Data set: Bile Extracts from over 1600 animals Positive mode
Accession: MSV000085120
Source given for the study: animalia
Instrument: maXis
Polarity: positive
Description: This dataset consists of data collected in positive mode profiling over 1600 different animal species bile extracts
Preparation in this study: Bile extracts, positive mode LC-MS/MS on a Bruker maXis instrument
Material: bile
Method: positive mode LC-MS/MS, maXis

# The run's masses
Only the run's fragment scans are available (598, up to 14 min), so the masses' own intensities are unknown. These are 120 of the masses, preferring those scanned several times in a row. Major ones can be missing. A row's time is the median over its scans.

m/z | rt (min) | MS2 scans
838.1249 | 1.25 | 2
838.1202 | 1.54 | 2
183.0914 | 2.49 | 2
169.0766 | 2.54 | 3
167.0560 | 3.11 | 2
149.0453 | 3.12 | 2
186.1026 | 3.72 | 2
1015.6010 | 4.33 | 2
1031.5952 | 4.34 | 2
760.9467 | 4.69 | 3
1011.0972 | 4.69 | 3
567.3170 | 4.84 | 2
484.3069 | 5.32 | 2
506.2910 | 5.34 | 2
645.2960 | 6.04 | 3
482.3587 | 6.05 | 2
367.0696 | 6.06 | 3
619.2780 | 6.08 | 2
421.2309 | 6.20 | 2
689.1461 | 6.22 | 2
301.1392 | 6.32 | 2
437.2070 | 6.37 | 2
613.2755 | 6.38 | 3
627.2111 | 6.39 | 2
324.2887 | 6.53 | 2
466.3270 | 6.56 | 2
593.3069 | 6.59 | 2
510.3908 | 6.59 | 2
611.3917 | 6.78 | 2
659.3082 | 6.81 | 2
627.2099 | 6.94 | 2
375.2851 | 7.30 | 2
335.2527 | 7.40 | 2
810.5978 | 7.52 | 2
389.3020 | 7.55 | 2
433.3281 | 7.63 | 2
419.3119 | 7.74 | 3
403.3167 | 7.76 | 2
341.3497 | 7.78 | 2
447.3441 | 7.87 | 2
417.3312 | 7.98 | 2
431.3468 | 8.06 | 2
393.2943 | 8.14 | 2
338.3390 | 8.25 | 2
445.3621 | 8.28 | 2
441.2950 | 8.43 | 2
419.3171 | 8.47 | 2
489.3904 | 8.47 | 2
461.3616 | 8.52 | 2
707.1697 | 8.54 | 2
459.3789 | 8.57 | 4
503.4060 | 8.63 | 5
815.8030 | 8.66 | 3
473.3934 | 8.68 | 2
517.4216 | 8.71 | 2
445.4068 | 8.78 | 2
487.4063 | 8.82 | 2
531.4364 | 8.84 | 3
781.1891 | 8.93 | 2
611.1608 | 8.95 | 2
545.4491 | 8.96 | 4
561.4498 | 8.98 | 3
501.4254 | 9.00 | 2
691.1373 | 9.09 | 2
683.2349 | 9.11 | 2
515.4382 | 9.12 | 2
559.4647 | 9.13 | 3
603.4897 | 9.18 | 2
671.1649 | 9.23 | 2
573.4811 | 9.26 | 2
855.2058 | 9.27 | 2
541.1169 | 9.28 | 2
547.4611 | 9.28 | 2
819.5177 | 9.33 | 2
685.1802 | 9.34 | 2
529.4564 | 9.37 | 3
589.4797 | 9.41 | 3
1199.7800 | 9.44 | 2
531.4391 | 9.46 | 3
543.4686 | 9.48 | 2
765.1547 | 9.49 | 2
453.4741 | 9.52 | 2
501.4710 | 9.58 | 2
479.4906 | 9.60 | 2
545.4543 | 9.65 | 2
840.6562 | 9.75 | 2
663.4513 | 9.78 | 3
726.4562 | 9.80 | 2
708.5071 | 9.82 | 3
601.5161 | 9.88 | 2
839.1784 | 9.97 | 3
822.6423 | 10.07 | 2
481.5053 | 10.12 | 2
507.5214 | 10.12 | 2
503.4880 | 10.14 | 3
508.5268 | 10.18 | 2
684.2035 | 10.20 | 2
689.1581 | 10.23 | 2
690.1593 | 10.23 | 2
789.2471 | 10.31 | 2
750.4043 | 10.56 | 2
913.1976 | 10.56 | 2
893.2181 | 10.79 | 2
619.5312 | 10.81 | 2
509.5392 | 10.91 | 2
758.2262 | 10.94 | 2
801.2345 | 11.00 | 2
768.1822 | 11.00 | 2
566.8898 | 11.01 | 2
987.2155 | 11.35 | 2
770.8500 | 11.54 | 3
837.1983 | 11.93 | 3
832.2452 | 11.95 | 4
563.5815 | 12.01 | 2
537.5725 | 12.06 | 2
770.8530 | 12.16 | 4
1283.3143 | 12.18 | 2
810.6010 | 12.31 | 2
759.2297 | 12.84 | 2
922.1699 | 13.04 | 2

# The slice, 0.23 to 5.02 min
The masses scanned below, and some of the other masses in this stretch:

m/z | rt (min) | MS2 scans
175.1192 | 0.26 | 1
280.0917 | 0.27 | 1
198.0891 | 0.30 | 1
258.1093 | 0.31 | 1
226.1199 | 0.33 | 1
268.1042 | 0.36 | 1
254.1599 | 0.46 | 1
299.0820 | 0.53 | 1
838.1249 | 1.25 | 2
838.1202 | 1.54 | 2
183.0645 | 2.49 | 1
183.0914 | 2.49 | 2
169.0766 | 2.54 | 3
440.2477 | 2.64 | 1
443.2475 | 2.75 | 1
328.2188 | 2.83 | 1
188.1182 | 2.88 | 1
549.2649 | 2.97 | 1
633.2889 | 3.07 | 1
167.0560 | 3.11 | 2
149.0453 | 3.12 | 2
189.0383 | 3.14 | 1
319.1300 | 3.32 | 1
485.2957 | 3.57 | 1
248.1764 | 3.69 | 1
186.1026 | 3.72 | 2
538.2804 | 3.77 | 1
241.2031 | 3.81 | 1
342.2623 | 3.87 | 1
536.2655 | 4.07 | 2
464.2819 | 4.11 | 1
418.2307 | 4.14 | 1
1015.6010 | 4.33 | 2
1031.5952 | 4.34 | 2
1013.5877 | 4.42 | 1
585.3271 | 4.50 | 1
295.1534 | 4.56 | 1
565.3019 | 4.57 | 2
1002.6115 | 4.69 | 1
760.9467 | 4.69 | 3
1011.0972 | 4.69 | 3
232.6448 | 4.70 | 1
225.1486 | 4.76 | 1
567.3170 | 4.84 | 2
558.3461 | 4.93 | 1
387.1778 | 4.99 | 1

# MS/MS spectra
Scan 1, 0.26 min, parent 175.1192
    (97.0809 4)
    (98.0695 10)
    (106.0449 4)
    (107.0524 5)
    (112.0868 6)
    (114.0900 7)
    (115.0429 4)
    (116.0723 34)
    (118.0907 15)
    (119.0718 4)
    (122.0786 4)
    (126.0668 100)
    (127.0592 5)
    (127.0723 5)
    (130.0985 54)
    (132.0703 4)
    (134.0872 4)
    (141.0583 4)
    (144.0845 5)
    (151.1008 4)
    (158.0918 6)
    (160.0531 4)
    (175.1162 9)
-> Mass differences fit CH3NO to 130.0985. [M+H]+ of C6H14N4O2; a weak lead is Arginine, NC(N)=NCCCC(N)C(=O)O or something close to it. Estimated probability 0.56.
Ranked candidates for C6H14N4O2 [M+H]+: Arginine, NC(N)=NCCCC(N)C(=O)O (34%); none of these (66%)

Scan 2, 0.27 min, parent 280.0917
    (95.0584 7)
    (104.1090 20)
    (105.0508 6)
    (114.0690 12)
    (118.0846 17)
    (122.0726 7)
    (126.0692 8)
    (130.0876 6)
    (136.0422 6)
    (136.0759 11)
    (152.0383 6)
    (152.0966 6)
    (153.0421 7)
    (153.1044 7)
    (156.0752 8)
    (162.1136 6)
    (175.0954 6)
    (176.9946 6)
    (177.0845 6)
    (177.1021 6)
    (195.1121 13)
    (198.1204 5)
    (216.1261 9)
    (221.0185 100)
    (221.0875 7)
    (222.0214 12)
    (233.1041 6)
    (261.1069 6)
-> Mass differences fit C3H9N to 221.0185. [M+Na]+ of C8H20NO6P; best candidate, uncertain: Glycero-3-phosphocholine, C[N+](C)(C)CCOP(=O)([O-])OCC(O)CO. Estimated probability 0.58.
Ranked candidates for C8H20NO6P [M+Na]+: Glycero-3-phosphocholine, C[N+](C)(C)CCOP(=O)([O-])OCC(O)CO (58%); beta-glycerylphosphocholine, C[N+](C)(C)CCOP(=O)([O-])OC(CO)CO (13%); none of these (29%)

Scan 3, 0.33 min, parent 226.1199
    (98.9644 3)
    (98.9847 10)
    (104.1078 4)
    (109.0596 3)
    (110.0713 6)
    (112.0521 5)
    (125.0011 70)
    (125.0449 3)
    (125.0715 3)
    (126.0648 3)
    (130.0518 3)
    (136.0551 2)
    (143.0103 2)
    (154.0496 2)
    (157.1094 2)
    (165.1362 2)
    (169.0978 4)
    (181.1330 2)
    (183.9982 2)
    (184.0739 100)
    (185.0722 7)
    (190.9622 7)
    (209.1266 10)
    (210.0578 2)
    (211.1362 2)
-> Mass differences fit C3H6 to 184.0739. Ion formula probably C8H21NO4P+. This spectrum alone may not be enough to confirm it. Estimated probability 0.62.

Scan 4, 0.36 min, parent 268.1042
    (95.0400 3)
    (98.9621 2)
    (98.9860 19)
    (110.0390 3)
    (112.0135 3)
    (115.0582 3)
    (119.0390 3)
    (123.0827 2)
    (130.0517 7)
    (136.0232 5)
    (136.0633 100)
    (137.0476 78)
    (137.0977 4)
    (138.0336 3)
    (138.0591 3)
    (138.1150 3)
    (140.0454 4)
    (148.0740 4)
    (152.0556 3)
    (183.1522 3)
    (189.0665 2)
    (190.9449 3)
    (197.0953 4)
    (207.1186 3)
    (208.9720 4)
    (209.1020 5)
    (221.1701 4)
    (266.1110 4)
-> Mass differences fit C5H8O4 to 136.0633. [M+H]+ of C10H13N5O4, probably Adenosine, Nc1ncnc2c1ncn2C1OC(CO)C(O)C1O. Estimated probability 0.76.
Ranked candidates for C10H13N5O4 [M+H]+: Adenosine, Nc1ncnc2c1ncn2C1OC(CO)C(O)C1O (76%); none of these (24%)

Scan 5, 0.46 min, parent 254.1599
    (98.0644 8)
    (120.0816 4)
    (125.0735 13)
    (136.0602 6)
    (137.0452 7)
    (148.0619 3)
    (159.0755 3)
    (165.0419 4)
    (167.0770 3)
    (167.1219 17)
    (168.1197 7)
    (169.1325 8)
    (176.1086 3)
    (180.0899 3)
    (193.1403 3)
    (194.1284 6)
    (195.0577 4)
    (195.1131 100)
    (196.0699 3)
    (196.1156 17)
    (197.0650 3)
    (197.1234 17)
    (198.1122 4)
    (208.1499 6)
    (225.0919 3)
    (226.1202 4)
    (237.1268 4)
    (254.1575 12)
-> [M+H]+ of C11H19N5O2; a weak lead is Verpacamide A, NC(N)=NCCCC1NC(=O)C2CCCN2C1=O or something close to it. A better scan would help confirm this. Estimated probability 0.57.

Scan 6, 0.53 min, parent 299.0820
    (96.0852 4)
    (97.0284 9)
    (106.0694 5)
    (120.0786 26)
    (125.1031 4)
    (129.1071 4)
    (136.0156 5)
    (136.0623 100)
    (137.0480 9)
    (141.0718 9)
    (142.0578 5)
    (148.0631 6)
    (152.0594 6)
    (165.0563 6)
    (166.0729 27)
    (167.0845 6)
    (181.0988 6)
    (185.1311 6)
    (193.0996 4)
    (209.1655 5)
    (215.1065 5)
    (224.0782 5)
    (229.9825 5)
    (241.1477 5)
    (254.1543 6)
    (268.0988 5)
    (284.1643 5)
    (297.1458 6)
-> Formula candidates: C16H12FN2O3+, score 0.10. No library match.

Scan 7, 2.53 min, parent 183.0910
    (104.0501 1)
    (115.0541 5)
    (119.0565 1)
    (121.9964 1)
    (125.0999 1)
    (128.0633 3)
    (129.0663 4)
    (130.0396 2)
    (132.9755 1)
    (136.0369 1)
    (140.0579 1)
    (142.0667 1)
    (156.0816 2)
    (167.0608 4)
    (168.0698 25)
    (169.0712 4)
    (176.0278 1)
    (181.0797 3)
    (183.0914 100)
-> Ion C12H11N2+, likely [M+H]+ of C12H10N2; structure open.

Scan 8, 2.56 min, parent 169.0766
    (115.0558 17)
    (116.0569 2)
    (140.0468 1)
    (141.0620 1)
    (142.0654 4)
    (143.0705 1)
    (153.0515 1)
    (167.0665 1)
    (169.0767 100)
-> Mass differences fit HCN to 142.0654. Composition C11H9N2+; not identified further. A better scan would help confirm this.

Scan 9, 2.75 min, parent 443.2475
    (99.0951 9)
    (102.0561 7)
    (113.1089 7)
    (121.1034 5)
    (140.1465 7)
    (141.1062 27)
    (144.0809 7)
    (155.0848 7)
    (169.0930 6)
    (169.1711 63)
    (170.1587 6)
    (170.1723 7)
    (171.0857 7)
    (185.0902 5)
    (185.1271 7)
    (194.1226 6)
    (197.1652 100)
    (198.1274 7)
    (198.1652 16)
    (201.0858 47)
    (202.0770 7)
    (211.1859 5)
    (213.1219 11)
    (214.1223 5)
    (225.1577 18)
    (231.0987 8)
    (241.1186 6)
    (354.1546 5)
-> Fragments with one fitting formula: 169.1711 C10H21N2+, 144.0809 C10H10N+, 102.0561 C4H8NO2+. No confident formula. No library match.

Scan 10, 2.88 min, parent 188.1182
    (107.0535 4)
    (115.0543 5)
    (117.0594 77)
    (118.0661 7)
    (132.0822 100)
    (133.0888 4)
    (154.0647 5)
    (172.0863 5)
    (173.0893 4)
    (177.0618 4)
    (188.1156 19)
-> Fragments with one fitting formula: 118.0661 C8H8N+, 115.0543 C9H7+. No confident formula. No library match.

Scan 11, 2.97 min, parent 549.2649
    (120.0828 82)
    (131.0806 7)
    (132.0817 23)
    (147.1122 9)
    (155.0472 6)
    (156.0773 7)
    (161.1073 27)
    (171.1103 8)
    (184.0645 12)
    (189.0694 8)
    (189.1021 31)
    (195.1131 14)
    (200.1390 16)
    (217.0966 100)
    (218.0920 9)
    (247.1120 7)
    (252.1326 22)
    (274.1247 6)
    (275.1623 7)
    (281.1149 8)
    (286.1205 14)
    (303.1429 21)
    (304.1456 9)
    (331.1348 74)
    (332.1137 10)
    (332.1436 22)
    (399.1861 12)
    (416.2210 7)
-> Fragments with one fitting formula: 132.0817 C9H10N+, 131.0806 C5H11N2O2+. No confident formula. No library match.

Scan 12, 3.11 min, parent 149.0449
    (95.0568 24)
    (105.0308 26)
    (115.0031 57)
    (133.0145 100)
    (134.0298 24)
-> Ion formula probably C6H5N4O+. Estimated probability 0.51.

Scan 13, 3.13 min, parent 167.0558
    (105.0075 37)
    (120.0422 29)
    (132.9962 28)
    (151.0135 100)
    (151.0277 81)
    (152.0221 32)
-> Ion formula probably C5H11O6+. A better scan would help confirm this. Some main peaks are unassigned, so the spectrum may be mixed.

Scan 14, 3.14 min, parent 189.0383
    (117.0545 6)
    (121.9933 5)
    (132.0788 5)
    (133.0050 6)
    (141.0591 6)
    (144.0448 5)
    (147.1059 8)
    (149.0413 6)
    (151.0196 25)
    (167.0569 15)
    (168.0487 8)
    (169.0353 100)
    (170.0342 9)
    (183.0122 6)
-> Ion formula probably C6H6N4NaO2+. This ion alone may not settle the call. Some main peaks are unassigned, so the spectrum may be mixed.

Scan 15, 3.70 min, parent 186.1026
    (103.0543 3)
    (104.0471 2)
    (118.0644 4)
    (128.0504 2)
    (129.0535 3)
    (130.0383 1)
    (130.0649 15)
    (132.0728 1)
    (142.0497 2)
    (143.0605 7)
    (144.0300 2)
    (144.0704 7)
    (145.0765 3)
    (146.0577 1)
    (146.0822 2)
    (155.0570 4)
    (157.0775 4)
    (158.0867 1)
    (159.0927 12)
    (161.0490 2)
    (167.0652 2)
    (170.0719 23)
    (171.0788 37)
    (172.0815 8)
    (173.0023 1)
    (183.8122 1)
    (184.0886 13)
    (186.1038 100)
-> Mass differences fit HCN to 159.0927. Ion C11H12N3+, likely [M+H]+ of C11H11N3; structure open. Estimated probability 0.89.
Ranked candidates for C11H11N3 [M+H]+: N-methyl-5-phenylpyrimidin-2-amine, CNc1ncc(-c2ccccc2)cn1 (38%); none of these (62%)

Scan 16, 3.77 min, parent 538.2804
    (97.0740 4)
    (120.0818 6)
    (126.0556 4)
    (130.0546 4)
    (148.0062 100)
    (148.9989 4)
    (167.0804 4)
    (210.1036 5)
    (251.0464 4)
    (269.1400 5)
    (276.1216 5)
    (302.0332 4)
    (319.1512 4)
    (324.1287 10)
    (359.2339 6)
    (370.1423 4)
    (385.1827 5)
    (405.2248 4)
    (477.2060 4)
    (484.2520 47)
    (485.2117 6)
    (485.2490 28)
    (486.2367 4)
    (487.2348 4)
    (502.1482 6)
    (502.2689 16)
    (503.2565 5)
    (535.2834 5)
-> Mass differences fit 3 H2O to 484.2520. Ion C26H45NNaO7S+, likely [M+Na]+ of C26H45NO7S; structure open. Estimated probability 0.81.
Ranked candidates for C26H45NO7S [M+Na]+: taurohyocholic acid, CC(CCC(=O)NCCS(=O)(=O)O)C1CCC2C3C(O)C(O)C4CC(O)CCC4(C)C3CCC12C (7%); CC(CCC(=O)NCCS(=O)(=O)O)C1CCC2C3C(O)CC4CC(O)CCC4(C)C3(O)CCC12C (4%); none of these (89%)

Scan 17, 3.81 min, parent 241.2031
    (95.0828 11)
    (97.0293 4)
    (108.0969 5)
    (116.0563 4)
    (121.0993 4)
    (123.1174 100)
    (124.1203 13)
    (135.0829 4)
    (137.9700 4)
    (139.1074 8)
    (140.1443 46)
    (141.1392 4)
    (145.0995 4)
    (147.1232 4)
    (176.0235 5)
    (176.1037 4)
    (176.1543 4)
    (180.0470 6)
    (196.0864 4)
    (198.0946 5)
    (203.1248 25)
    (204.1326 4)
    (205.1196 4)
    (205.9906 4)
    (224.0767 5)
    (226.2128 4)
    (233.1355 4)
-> Fragments with one fitting formula: 140.1443 C9H18N+. No confident formula. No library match.

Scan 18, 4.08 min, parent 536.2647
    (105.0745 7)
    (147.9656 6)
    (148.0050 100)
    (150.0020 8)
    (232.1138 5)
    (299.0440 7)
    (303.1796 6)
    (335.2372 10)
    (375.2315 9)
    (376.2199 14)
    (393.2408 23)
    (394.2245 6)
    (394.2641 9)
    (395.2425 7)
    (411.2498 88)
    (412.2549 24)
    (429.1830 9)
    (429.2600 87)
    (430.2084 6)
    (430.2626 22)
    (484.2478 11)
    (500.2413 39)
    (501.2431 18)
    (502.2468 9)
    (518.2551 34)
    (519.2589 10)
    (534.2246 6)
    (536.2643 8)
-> Mass differences fit H2O to 518.2551. Ion C26H43NNaO7S+, likely [M+Na]+ of C26H43NO7S; structure open. Estimated probability 0.95.
Ranked candidates for C26H43NO7S [M+Na]+: 7-oxo-taurodeoxycholate, CC(CCC(=O)NCCS(=O)(=O)O)C1CCC2C3C(=O)CC4CC(O)CCC4(C)C3CC(O)C12C (26%); none of these (74%)

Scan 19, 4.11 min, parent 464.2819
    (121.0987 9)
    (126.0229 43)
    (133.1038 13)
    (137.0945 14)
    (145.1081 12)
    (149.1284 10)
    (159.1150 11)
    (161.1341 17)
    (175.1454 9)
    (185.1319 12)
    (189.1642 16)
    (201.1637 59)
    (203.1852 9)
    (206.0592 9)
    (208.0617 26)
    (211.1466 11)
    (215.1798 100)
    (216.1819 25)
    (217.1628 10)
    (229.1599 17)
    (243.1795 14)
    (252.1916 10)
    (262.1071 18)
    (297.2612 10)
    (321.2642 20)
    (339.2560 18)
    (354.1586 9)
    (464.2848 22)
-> Ion formula probably C26H42NO4S+. Estimated probability 0.85.

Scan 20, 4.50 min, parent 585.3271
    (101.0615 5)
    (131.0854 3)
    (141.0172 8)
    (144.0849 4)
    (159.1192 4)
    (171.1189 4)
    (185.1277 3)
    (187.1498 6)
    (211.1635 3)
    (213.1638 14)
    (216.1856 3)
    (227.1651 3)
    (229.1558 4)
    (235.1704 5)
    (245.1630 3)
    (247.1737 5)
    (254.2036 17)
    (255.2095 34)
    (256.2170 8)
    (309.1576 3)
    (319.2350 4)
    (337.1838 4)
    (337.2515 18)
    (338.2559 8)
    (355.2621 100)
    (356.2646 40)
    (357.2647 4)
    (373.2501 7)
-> [M+H]+ of C30H48O11; probably Cholic acid glucuronide, CC(CCC(=O)O)C1CCC2C3C(O)CC4CC(OC5OC(C(=O)O)C(O)C(O)C5O)CCC4(C)C3CC(O)C12C or a near isomer. Estimated probability 0.88.

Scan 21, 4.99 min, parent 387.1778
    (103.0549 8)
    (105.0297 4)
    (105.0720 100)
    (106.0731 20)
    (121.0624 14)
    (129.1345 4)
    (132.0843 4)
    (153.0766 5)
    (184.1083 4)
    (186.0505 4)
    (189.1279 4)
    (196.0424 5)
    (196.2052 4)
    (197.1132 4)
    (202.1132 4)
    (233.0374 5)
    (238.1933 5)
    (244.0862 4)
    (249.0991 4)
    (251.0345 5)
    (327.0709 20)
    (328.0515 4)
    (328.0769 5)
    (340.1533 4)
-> Ion formula probably C22H27O6+. A better scan would help confirm this. Some main peaks are unassigned, so the spectrum may be mixed.

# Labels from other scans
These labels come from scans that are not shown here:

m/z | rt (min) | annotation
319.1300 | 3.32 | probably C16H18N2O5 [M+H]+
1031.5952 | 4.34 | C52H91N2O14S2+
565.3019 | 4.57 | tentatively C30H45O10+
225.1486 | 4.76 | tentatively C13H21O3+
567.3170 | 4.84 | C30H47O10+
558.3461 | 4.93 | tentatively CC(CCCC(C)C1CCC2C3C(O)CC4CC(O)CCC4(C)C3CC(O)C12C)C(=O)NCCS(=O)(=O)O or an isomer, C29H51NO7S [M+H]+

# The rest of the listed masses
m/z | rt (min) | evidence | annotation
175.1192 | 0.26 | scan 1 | tentatively Arginine or an isomer, C6H14N4O2 [M+H]+
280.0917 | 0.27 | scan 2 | tentatively Glycero-3-phosphocholine, C8H20NO6P [M+Na]+
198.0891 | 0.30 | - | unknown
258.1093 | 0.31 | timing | probably [M+H]+ of the molecule that gives 280.0917 (tentatively Glycero-3-phosphocholine)
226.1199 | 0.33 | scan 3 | tentatively C8H21NO4P+
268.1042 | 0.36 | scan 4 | likely Adenosine, C10H13N5O4 [M+H]+
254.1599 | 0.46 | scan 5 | tentatively Verpacamide A or an isomer, C11H19N5O2 [M+H]+
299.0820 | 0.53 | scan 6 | unknown
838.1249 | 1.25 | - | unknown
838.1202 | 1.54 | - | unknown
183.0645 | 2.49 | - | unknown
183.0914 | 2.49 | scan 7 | probably C12H10N2 [M+H]+
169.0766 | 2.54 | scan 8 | probably C11H9N2+
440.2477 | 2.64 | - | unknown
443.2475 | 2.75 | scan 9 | unknown
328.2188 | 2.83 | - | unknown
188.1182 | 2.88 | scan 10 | unknown
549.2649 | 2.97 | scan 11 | unknown
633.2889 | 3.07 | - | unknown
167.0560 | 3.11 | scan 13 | tentatively C5H11O6+ (the spectrum may be mixed)
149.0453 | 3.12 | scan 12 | tentatively C6H5N4O+
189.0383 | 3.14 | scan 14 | tentatively C6H6N4NaO2+ (the spectrum may be mixed)
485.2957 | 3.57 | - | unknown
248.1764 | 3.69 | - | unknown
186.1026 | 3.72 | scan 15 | probably C11H11N3 [M+H]+
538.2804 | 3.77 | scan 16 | probably C26H45NO7S [M+Na]+
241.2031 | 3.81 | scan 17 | unknown
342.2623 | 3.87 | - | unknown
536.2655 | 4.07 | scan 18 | probably C26H43NO7S [M+Na]+
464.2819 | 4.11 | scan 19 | tentatively C26H42NO4S+
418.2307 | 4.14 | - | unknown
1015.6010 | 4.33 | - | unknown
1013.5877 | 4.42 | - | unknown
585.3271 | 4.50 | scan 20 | likely Cholic acid glucuronide or an isomer, C30H48O11 [M+H]+
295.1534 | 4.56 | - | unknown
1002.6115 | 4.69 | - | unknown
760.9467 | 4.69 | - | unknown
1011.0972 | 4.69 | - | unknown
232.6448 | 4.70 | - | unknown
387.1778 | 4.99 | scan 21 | tentatively C22H27O6+ (the spectrum may be mixed)

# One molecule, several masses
- At 0.27 min, 2 masses probably come from one molecule, tentatively Glycero-3-phosphocholine (C8H20NO6P): 280.0917 [M+Na]+ and 258.1093 [M+H]+.